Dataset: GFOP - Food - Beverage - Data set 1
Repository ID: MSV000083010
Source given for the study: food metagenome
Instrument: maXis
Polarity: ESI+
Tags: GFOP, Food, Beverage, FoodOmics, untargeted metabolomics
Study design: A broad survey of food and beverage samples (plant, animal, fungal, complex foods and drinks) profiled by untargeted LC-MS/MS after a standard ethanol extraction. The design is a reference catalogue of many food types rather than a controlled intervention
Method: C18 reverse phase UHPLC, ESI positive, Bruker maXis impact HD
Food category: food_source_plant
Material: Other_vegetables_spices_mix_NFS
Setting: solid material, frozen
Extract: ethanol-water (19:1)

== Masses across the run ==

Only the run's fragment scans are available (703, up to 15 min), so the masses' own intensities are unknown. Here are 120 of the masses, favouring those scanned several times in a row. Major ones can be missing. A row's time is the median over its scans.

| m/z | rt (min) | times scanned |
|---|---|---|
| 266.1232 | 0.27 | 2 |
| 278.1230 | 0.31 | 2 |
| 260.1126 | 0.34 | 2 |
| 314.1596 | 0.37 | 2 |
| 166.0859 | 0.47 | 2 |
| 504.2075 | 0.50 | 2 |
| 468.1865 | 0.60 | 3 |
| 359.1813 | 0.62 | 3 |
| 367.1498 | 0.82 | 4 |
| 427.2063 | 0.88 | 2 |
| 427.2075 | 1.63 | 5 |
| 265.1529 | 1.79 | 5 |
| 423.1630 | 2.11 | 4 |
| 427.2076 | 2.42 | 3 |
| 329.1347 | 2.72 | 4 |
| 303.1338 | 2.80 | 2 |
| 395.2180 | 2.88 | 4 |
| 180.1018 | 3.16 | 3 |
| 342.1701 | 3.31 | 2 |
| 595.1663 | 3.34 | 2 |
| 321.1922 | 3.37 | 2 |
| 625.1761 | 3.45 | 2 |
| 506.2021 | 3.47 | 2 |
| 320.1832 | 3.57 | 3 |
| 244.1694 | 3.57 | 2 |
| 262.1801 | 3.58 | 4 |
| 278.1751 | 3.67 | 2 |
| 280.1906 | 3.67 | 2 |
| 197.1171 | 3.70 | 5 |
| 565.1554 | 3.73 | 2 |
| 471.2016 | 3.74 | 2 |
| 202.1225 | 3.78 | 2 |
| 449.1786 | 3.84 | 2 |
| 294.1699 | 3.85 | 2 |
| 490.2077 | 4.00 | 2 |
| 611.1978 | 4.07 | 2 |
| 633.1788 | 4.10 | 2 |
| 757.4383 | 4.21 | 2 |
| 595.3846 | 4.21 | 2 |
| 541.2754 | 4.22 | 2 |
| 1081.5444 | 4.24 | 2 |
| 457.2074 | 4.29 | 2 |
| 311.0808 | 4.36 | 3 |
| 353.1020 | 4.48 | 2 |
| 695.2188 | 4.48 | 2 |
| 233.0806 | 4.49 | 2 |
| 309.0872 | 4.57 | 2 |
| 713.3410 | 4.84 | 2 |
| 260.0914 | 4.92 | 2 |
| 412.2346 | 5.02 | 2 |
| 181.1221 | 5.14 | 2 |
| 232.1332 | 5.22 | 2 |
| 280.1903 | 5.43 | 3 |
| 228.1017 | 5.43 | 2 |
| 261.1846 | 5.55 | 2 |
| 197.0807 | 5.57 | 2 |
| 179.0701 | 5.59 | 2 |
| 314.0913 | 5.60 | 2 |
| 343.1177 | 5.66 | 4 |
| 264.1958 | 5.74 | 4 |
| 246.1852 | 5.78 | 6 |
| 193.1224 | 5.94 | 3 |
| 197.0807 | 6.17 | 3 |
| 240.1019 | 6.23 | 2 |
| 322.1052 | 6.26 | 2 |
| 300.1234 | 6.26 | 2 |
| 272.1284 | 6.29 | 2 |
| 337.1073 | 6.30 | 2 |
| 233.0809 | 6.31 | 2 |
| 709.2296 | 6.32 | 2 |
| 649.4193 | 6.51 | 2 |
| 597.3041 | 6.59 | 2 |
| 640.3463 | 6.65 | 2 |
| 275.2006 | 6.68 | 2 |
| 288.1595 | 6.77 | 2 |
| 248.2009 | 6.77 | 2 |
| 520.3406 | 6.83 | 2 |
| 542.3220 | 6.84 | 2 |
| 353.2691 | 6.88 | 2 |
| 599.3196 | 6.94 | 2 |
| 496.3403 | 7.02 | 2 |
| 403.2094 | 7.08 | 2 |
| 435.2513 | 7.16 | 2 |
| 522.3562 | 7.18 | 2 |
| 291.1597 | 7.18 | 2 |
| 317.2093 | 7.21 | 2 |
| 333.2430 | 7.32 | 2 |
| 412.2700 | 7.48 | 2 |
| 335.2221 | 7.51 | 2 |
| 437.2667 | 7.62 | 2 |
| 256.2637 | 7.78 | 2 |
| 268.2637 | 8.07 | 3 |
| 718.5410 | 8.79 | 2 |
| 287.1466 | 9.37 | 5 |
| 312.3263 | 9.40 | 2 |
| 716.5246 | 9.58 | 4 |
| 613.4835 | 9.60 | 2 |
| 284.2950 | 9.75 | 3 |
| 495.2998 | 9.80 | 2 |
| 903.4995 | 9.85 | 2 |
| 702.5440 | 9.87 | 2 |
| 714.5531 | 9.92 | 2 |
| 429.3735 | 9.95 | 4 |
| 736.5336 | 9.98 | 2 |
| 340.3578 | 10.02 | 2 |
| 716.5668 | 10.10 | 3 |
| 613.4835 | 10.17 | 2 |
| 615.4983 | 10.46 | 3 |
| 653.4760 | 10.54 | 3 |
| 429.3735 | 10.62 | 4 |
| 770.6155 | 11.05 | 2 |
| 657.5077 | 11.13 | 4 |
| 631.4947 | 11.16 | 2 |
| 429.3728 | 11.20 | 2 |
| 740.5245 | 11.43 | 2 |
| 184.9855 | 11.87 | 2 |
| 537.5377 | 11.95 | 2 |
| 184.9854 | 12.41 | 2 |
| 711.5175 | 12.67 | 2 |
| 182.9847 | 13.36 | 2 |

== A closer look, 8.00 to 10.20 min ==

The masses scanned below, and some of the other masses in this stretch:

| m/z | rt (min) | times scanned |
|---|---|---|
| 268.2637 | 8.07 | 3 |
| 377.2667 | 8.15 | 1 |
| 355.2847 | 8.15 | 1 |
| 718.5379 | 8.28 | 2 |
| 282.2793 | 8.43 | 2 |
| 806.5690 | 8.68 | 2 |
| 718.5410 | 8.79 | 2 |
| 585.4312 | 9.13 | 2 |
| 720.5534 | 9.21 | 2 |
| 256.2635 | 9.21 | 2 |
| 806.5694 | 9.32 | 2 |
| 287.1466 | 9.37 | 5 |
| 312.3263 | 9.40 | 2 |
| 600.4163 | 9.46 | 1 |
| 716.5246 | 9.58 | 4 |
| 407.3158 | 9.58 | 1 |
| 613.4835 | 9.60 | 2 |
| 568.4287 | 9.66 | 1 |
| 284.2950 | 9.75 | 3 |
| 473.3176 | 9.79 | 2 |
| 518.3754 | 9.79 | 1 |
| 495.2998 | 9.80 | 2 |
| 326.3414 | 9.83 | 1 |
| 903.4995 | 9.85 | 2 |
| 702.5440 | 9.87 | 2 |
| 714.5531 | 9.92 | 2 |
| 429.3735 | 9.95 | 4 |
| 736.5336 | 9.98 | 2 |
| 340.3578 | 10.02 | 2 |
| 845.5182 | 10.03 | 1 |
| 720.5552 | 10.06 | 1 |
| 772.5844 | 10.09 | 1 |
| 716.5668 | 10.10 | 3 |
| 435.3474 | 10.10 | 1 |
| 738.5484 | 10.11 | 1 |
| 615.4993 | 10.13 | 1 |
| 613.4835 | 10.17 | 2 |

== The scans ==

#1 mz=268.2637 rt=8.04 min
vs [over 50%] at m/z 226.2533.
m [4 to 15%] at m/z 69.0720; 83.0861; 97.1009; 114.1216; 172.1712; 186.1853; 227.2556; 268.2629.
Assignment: Composition C17H34NO+; not identified further.
Possible structures for C17H33NO [M+H]+ (probability):
CCCCC=CCCCCCCCCCNC(C)=O (in silico): 0.10
other: 0.90

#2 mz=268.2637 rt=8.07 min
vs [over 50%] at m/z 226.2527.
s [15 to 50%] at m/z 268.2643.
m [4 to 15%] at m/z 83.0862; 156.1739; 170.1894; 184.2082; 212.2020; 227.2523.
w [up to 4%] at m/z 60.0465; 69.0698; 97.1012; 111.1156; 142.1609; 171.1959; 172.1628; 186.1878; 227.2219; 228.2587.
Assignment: Losses from the precursor: C2H2O to 226.2527. Tentative composition C17H34NO+. This spectrum alone may not be enough to confirm it.

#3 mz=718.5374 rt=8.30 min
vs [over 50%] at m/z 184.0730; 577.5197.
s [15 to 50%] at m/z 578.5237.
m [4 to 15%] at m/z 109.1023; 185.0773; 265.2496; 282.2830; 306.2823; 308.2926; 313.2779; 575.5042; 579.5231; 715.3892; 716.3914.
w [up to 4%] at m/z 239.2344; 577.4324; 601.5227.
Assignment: Composition C39H77NO8P+; not identified further. Likely class: Glycerophospholipids.

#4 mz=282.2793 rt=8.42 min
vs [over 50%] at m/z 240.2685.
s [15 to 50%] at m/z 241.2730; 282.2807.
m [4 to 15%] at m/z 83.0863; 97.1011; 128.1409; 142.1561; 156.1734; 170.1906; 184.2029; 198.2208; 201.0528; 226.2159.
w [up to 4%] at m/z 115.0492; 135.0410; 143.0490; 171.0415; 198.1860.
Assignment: Losses from the precursor: C2H2O to 240.2685. Tentative composition C18H36NO+. This spectrum alone may not be enough to confirm it.
Possible structures (probability):
N-[(E)-hexadec-2-enyl]acetamide, CCCCCCCCCCCCCC=CCNC(C)=O as [M+H]+: 0.28
N-[(2S,3R)-3-hydroxyhexadecan-2-yl]acetamide, CCCCCCCCCCCCCC(O)C(C)NC(C)=O as [M+H-H2O]+: 0.05
other: 0.67

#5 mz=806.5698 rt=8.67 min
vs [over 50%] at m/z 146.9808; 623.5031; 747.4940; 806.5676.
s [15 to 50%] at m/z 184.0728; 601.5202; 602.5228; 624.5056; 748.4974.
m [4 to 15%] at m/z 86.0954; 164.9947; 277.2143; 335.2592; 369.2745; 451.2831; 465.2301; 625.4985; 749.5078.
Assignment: Losses from the precursor: C3H9N to 747.4940. Peaks explained: 749.5078 C41H75NaO8P+, 747.4940 C41H73NaO8P+, 601.5202 C39H69O4+, 146.9808 C2H5NaO4P+. Tentative composition C44H82NNaO8P+. Likely class: Glycerophospholipids.

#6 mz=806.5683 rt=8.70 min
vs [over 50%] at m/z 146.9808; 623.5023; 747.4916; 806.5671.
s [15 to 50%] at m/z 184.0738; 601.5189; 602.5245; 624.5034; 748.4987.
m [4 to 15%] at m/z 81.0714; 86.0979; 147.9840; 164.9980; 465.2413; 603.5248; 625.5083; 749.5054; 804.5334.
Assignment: Losses from the precursor: C3H9N to 747.4916. Tentative composition C44H82NNaO8P+.

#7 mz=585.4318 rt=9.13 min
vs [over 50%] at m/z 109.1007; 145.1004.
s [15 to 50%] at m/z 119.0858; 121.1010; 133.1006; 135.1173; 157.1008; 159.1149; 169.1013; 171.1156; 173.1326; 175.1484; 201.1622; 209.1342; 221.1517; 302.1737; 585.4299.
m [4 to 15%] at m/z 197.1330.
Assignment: Fragment formulas: 175.1484 C13H19+, 157.1008 C12H13+, 145.1004 C11H13+, 109.1007 C8H13+. Likely formula C40H56O3 ([M+H]+, ion C40H57O3+).
Possible structures for C40H56O3 [M+H]+ (probability):
Antheraxanthin, CC(C=CC=C(C)C=CC1=C(C)CC(O)CC1(C)C)=CC=CC=C(C)C=CC=C(C)C=CC12OC1(C)CC(O)CC2(C)C: 0.24
capsanthin, CC(C=CC=C(C)C=CC(=O)C1(C)CC(O)CC1(C)C)=CC=CC=C(C)C=CC=C(C)C=CC1=C(C)CC(O)CC1(C)C: 0.21
CC(=O)CCCC(C)(C)C(=O)C=CC(C)=CC=CC(C)=CC=CC=C(C)C=CC=C(C)C=CC12OC1(C)CCCC2(C)C: 0.04
other: 0.51

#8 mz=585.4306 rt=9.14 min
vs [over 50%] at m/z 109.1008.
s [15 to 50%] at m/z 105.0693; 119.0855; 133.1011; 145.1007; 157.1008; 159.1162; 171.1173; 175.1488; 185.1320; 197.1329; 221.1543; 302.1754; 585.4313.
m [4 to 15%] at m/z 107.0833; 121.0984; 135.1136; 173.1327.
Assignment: Peaks explained: 221.1543 C14H21O2+, 109.1008 C8H13+. Likely formula C40H56O3 ([M+H]+, ion C40H57O3+). Likely class: Prenol lipids.
Possible structures for C40H56O3 [M+H]+ (probability):
Antheraxanthin, CC(C=CC=C(C)C=CC1=C(C)CC(O)CC1(C)C)=CC=CC=C(C)C=CC=C(C)C=CC12OC1(C)CC(O)CC2(C)C: 0.24
capsanthin, CC(C=CC=C(C)C=CC(=O)C1(C)CC(O)CC1(C)C)=CC=CC=C(C)C=CC=C(C)C=CC1=C(C)CC(O)CC1(C)C: 0.21
CC(=O)CCCC(C)(C)C(=O)C=CC(C)=CC=CC(C)=CC=CC=C(C)C=CC=C(C)C=CC12OC1(C)CCCC2(C)C: 0.04
other: 0.51

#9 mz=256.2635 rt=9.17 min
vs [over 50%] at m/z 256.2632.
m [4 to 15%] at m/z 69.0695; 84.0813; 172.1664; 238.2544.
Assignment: Likely formula C16H33NO ([M+H]+, ion C16H34NO+).

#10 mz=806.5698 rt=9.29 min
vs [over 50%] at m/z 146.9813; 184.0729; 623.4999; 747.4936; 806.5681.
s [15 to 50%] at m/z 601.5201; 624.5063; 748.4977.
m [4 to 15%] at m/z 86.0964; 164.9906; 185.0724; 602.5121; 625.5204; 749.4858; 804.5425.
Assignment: Losses from the precursor: C3H9N to 747.4936. Composition C46H81NO8P+; not identified further.

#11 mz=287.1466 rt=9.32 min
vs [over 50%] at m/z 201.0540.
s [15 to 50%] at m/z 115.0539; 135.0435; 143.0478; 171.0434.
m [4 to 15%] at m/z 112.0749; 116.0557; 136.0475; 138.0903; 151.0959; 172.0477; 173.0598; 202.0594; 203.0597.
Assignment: Tentative composition C17H20NO3+. Likely class: Benzodioxoles. The selected precursor is its M+1 isotope peak.

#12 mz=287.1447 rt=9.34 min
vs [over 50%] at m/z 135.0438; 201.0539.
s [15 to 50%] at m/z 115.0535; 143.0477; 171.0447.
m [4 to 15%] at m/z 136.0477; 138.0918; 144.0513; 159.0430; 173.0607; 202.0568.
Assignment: Low-mass fragments fit 138.0918 C8H12NO+, 115.0535 C9H7+.

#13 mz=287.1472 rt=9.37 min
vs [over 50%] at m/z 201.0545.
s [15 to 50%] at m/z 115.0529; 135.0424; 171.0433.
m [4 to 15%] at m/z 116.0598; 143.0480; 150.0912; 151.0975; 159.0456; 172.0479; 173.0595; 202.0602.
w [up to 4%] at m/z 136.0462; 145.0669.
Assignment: Composition C17H20NO3+; not identified further. Likely class: Benzodioxoles. The selected precursor is its M+1 isotope peak.

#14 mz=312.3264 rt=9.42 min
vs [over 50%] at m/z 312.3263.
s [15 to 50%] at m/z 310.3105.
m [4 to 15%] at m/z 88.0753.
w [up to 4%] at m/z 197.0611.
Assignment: Composition C20H42NO+; not identified further.

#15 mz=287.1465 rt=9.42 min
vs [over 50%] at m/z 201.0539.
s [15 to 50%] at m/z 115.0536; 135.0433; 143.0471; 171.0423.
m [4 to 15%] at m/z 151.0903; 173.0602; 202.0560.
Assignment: Tentative composition C17H20NO3+. The selected precursor is its M+1 isotope peak.

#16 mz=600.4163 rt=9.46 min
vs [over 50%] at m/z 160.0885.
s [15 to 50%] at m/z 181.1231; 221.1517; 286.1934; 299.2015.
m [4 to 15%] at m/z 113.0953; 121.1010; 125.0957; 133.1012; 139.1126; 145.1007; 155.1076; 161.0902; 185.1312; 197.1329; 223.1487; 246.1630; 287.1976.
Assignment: Low-mass fragments fit 145.1007 C11H13+, 133.1012 C10H13+, 121.1010 C9H13+.

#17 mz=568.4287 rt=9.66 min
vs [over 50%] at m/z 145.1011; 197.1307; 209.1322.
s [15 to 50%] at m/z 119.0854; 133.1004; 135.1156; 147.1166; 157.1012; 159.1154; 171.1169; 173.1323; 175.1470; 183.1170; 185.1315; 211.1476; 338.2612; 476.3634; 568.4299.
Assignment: Low-mass fragments fit 171.1169 C13H15+, 157.1012 C12H13+, 145.1011 C11H13+, 133.1004 C10H13+, 119.0854 C9H11+.

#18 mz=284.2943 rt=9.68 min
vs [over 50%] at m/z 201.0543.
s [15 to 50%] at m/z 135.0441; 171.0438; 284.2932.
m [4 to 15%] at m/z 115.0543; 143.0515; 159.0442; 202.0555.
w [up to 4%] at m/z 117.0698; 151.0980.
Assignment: Tentative composition C18H38NO+. This scan alone may not settle the call. Much of the strong signal is not assigned to this ion.

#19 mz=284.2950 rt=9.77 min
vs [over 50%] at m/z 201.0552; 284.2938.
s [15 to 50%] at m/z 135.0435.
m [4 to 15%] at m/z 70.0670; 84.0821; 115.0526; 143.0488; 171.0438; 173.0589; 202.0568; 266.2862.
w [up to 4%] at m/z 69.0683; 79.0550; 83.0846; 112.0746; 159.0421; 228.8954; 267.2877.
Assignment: Composition C18H38NO+; not identified further. This scan alone may not settle the call.

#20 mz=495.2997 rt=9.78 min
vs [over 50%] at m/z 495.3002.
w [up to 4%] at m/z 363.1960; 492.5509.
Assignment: Tentative composition C33H39N2O2+. This scan alone may not settle the call.

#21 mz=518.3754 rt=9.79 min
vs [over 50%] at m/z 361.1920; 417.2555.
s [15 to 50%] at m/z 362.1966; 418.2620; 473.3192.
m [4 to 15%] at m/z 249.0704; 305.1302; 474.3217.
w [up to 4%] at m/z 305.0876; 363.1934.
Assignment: Candidate ion formulas, none certain: C31H53NO3P+ 0.09.

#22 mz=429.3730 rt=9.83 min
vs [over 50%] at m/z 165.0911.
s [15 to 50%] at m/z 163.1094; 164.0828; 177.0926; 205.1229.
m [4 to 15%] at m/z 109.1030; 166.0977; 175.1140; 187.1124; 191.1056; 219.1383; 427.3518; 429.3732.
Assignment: Likely formula C29H48O2 ([M+H]+, ion C29H49O2+). Likely class: Prenol lipids.

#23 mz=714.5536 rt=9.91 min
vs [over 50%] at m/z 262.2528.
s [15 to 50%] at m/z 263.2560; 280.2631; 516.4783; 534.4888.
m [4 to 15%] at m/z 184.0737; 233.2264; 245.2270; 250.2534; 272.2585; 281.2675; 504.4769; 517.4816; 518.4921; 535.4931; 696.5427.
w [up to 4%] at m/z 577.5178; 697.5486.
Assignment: Losses from the precursor: C6H12O6 to 534.4888. Tentatively the lipid HexCer 34:2;O3 (C40H75NO9, [M+H]+).

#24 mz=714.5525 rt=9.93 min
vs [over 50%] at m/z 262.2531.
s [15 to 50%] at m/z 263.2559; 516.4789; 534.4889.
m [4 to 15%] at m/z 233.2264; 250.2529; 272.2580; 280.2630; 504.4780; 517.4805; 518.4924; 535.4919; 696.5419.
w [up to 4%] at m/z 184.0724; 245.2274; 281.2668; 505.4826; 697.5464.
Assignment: Losses from the precursor: C6H12O6 to 534.4889. Tentatively the lipid HexCer 34:2;O3 (C40H75NO9, [M+H]+).

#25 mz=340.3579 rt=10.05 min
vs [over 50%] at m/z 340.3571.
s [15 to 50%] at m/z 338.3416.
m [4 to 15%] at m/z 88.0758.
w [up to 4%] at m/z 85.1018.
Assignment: Likely formula C22H45NO ([M+H]+, ion C22H46NO+).

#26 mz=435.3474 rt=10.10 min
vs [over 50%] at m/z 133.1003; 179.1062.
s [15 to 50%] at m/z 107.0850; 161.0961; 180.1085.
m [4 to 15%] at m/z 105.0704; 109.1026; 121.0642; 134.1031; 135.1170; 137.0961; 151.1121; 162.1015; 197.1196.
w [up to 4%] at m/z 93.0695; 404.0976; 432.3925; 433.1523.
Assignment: Fragment formulas: 179.1062 C11H15O2+, 161.0961 C11H13O+, 133.1003 C10H13+, 107.0850 C8H11+. [M+H]+ of C27H46O4; a weak lead is 3-O-palmitoylloliolide, CCCCCCCCCCCCCCCC(=O)OC1CC(C)(C)C2=CC(=O)OC2(C)C1 or something close to it.

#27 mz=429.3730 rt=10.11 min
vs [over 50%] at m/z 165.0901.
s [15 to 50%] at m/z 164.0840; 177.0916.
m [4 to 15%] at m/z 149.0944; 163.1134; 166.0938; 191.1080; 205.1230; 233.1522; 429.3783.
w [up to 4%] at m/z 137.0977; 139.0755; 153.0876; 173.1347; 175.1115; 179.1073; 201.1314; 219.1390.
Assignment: Composition C29H49O2+; not identified further. This scan alone may not settle the call.
Possible structures for C29H48O2 [M+H]+ (probability):
Cc1c(C)c2c(c(C)c1O)CCC(C)(C=CCC(C)CCCC(C)CCCC(C)C)O2: 0.23
other: 0.77

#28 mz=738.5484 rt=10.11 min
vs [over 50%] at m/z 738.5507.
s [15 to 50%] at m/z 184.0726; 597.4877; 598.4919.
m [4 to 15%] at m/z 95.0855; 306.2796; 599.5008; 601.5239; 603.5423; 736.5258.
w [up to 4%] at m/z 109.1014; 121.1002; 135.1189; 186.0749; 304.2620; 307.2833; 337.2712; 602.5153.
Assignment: Low-mass fragments fit 121.1002 C9H13+, 109.1014 C8H13+, 95.0855 C7H11+. Candidate ion formulas, none certain: C40H77NNaO9+ 0.22.

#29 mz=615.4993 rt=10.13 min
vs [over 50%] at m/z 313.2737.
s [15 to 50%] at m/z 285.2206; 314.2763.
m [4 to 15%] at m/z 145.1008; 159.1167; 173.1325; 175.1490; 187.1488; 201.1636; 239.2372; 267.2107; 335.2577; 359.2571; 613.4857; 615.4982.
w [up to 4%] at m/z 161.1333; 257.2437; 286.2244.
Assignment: Tentative composition C39H67O5+.

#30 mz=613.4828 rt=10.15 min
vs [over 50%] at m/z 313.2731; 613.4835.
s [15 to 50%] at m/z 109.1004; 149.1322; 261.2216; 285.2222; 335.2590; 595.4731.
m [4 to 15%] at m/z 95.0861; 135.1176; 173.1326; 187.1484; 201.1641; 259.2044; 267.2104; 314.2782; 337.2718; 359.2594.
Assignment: Losses from the precursor: H2O to 595.4731. Peaks explained: 595.4731 C39H63O4+, 335.2590 C21H35O3+, 313.2731 C19H37O3+, 285.2222 C20H29O+, 261.2216 C18H29O+, 109.1004 C8H13+. Likely formula C39H64O5 ([M+H]+, ion C39H65O5+).

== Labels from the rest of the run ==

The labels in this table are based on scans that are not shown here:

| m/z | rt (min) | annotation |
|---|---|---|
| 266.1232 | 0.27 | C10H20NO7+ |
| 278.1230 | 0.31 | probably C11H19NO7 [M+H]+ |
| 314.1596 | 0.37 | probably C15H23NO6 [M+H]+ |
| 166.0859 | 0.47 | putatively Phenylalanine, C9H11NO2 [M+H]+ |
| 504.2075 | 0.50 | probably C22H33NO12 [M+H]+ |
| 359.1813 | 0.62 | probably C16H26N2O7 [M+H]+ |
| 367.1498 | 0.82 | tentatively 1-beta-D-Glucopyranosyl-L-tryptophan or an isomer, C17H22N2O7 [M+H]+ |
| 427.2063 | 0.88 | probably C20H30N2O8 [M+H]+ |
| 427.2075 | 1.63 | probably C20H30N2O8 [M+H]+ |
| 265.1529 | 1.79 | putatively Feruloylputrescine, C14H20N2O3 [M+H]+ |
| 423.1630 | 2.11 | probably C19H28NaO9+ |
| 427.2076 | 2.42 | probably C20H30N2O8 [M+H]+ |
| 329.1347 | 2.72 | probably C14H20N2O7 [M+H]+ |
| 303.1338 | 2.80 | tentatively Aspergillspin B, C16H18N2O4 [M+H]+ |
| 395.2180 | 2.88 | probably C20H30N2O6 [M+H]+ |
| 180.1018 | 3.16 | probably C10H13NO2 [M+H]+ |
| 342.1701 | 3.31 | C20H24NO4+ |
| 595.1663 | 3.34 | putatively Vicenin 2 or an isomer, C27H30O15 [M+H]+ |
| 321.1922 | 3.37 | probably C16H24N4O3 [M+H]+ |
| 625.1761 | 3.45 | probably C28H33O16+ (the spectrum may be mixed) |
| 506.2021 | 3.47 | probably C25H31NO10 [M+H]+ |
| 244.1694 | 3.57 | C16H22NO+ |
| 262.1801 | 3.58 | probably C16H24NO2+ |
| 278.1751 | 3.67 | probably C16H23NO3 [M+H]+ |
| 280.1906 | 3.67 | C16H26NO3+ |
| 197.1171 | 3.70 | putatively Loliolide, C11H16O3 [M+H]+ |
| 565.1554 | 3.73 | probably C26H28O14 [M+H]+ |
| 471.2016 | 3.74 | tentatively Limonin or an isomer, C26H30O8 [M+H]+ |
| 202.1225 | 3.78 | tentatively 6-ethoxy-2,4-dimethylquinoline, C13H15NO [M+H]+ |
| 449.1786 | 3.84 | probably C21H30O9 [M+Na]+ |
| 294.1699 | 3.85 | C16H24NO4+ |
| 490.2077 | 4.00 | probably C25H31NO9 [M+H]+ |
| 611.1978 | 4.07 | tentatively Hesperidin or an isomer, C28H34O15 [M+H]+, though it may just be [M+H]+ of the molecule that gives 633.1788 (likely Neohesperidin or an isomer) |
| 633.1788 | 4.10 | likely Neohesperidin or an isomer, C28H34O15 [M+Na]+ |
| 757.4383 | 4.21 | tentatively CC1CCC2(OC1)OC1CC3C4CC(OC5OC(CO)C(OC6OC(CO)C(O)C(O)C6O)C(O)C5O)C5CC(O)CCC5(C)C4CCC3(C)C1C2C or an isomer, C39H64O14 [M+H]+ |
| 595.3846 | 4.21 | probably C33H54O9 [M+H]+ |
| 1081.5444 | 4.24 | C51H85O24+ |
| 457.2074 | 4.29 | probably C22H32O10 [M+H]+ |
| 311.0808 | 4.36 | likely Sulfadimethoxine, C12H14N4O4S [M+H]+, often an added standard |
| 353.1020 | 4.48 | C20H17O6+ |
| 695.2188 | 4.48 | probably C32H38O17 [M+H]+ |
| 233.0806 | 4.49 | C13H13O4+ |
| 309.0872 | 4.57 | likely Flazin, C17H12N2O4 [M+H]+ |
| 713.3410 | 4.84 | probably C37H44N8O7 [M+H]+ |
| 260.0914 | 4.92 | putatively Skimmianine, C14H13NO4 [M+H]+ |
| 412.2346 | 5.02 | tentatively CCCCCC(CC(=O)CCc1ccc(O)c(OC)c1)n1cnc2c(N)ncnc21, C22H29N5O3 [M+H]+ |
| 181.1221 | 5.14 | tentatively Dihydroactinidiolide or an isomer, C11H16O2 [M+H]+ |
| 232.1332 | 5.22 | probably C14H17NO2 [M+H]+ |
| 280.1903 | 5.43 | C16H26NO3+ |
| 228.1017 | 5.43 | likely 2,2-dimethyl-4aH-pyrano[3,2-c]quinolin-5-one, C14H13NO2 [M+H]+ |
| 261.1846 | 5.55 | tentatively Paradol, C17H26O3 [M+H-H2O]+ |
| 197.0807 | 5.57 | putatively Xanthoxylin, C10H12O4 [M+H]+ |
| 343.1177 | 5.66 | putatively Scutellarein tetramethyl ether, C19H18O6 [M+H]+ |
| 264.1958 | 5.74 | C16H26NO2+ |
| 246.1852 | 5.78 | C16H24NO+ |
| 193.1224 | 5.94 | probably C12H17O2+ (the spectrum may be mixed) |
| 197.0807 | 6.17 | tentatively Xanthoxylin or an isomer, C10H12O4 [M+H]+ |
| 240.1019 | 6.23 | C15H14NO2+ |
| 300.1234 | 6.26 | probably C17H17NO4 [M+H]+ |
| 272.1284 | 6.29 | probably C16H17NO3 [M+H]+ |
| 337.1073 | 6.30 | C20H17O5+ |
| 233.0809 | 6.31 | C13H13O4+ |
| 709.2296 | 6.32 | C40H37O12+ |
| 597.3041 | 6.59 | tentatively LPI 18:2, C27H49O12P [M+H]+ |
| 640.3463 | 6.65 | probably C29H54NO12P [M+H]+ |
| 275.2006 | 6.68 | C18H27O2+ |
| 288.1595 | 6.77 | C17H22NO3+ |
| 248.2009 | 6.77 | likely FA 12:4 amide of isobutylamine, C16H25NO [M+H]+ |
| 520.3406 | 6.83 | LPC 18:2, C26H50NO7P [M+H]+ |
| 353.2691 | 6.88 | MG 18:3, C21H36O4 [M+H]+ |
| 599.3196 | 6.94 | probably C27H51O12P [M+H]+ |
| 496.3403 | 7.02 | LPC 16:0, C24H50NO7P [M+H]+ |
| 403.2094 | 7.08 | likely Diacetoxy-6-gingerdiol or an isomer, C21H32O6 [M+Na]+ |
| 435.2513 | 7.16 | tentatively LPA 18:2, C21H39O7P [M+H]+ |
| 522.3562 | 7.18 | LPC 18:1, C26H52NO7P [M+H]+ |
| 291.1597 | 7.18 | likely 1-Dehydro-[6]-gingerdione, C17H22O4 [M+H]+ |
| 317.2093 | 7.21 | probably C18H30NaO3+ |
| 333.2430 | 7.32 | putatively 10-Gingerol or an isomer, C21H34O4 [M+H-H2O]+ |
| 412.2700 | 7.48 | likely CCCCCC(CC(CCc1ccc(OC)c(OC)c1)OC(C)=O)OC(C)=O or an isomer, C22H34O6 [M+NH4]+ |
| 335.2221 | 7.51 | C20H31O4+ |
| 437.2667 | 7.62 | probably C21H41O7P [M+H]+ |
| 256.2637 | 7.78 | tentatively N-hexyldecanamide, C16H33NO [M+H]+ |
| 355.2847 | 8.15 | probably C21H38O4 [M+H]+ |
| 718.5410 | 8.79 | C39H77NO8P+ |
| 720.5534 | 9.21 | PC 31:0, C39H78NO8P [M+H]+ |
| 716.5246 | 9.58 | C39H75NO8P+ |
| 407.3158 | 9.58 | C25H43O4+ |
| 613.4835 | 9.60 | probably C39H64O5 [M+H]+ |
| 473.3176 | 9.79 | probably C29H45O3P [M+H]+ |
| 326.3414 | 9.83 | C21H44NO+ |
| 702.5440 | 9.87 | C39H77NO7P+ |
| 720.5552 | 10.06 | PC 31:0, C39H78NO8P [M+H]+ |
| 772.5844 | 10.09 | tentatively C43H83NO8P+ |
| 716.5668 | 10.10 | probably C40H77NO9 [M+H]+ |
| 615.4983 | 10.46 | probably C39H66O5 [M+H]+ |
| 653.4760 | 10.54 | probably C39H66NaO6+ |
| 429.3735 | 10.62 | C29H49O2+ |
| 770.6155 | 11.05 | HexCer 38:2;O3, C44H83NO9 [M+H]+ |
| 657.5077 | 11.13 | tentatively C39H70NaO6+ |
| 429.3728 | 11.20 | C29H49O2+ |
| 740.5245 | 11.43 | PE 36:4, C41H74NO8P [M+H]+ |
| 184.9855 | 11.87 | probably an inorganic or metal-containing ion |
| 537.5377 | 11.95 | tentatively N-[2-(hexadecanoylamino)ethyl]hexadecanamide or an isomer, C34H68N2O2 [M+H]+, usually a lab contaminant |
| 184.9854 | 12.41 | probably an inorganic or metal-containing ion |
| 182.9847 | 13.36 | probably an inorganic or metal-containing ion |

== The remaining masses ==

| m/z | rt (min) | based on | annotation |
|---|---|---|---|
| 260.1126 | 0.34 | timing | probably [M+H-H2O]+ of the molecule that gives 278.1230 (C11H19NO7) |
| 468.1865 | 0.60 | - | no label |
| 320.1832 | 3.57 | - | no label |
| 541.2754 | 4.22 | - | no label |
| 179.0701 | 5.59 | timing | probably [M+H-H2O]+ of the molecule that gives 197.0807 (putatively Xanthoxylin) |
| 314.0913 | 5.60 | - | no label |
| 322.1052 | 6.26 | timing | probably [M+Na]+ of the molecule that gives 300.1234 (C17H17NO4) |
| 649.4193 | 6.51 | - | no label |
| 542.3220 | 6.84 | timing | probably [M+Na]+ of the molecule that gives 520.3406 (LPC 18:2) |
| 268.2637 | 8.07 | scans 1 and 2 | C17H34NO+ |
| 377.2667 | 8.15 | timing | probably [M+Na]+ of the molecule that gives 355.2847 (C21H38O4) |
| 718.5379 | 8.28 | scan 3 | C39H77NO8P+ |
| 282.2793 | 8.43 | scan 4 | tentatively C18H36NO+ |
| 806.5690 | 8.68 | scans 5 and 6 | tentatively C44H82NNaO8P+ |
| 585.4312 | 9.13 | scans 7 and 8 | probably C40H56O3 [M+H]+ |
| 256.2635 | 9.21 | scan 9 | probably C16H33NO [M+H]+ |
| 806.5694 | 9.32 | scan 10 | C46H81NO8P+ |
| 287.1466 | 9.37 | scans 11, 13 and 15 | perhaps an isotope peak of C17H20NO3+ |
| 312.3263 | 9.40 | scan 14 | probably C20H42NO+ |
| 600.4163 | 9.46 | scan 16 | no label |
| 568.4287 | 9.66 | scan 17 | no label |
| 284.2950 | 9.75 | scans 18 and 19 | tentatively C18H38NO+ (the spectrum may be mixed) |
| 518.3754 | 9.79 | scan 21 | no label |
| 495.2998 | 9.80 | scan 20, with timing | tentatively C33H39N2O2+, though it may just be [M+Na]+ of the molecule that gives 473.3176 (C29H45O3P) |
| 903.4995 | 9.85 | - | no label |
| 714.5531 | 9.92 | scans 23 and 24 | tentatively HexCer 34:2;O3, C40H75NO9 [M+H]+ |
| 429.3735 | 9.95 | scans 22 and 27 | probably C29H48O2 [M+H]+ |
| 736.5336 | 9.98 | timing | probably [M+Na]+ of the molecule that gives 714.5531 (tentatively HexCer 34:2;O3) |
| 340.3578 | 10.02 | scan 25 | probably C22H45NO [M+H]+ |
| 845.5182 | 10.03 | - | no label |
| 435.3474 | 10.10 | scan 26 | tentatively 3-O-palmitoylloliolide or an isomer, C27H46O4 [M+H]+ |
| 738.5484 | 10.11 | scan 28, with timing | probably [M+Na]+ of the molecule that gives 716.5668 (C40H77NO9) |
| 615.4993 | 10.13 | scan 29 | tentatively C39H67O5+ |
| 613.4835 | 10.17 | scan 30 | probably C39H64O5 [M+H]+ |
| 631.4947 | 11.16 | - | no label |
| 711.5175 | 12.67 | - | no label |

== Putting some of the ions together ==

- At 0.31 min, 2 masses probably come from one molecule, C11H19NO7: 278.1230 [M+H]+ and 260.1126 [M+H-H2O]+.
- At 5.57 min, 2 masses probably come from one molecule, putatively Xanthoxylin (C10H12O4): 197.0807 [M+H]+ and 179.0701 [M+H-H2O]+.
- At 6.26 min, 2 masses probably come from one molecule, C17H17NO4: 300.1234 [M+H]+ and 322.1052 [M+Na]+.
- At 6.83 min, 2 masses probably come from one molecule, LPC 18:2 (C26H50NO7P): 520.3406 [M+H]+ and 542.3220 [M+Na]+.
- At 8.15 min, 2 masses probably come from one molecule, C21H38O4: 355.2847 [M+H]+ and 377.2667 [M+Na]+.
- At 9.92 min, 2 masses probably come from one molecule, tentatively HexCer 34:2;O3 (C40H75NO9): 714.5531 [M+H]+ and 736.5336 [M+Na]+.
- At 10.10 min, 2 masses probably come from one molecule, C40H77NO9: 716.5668 [M+H]+ and 738.5484 [M+Na]+.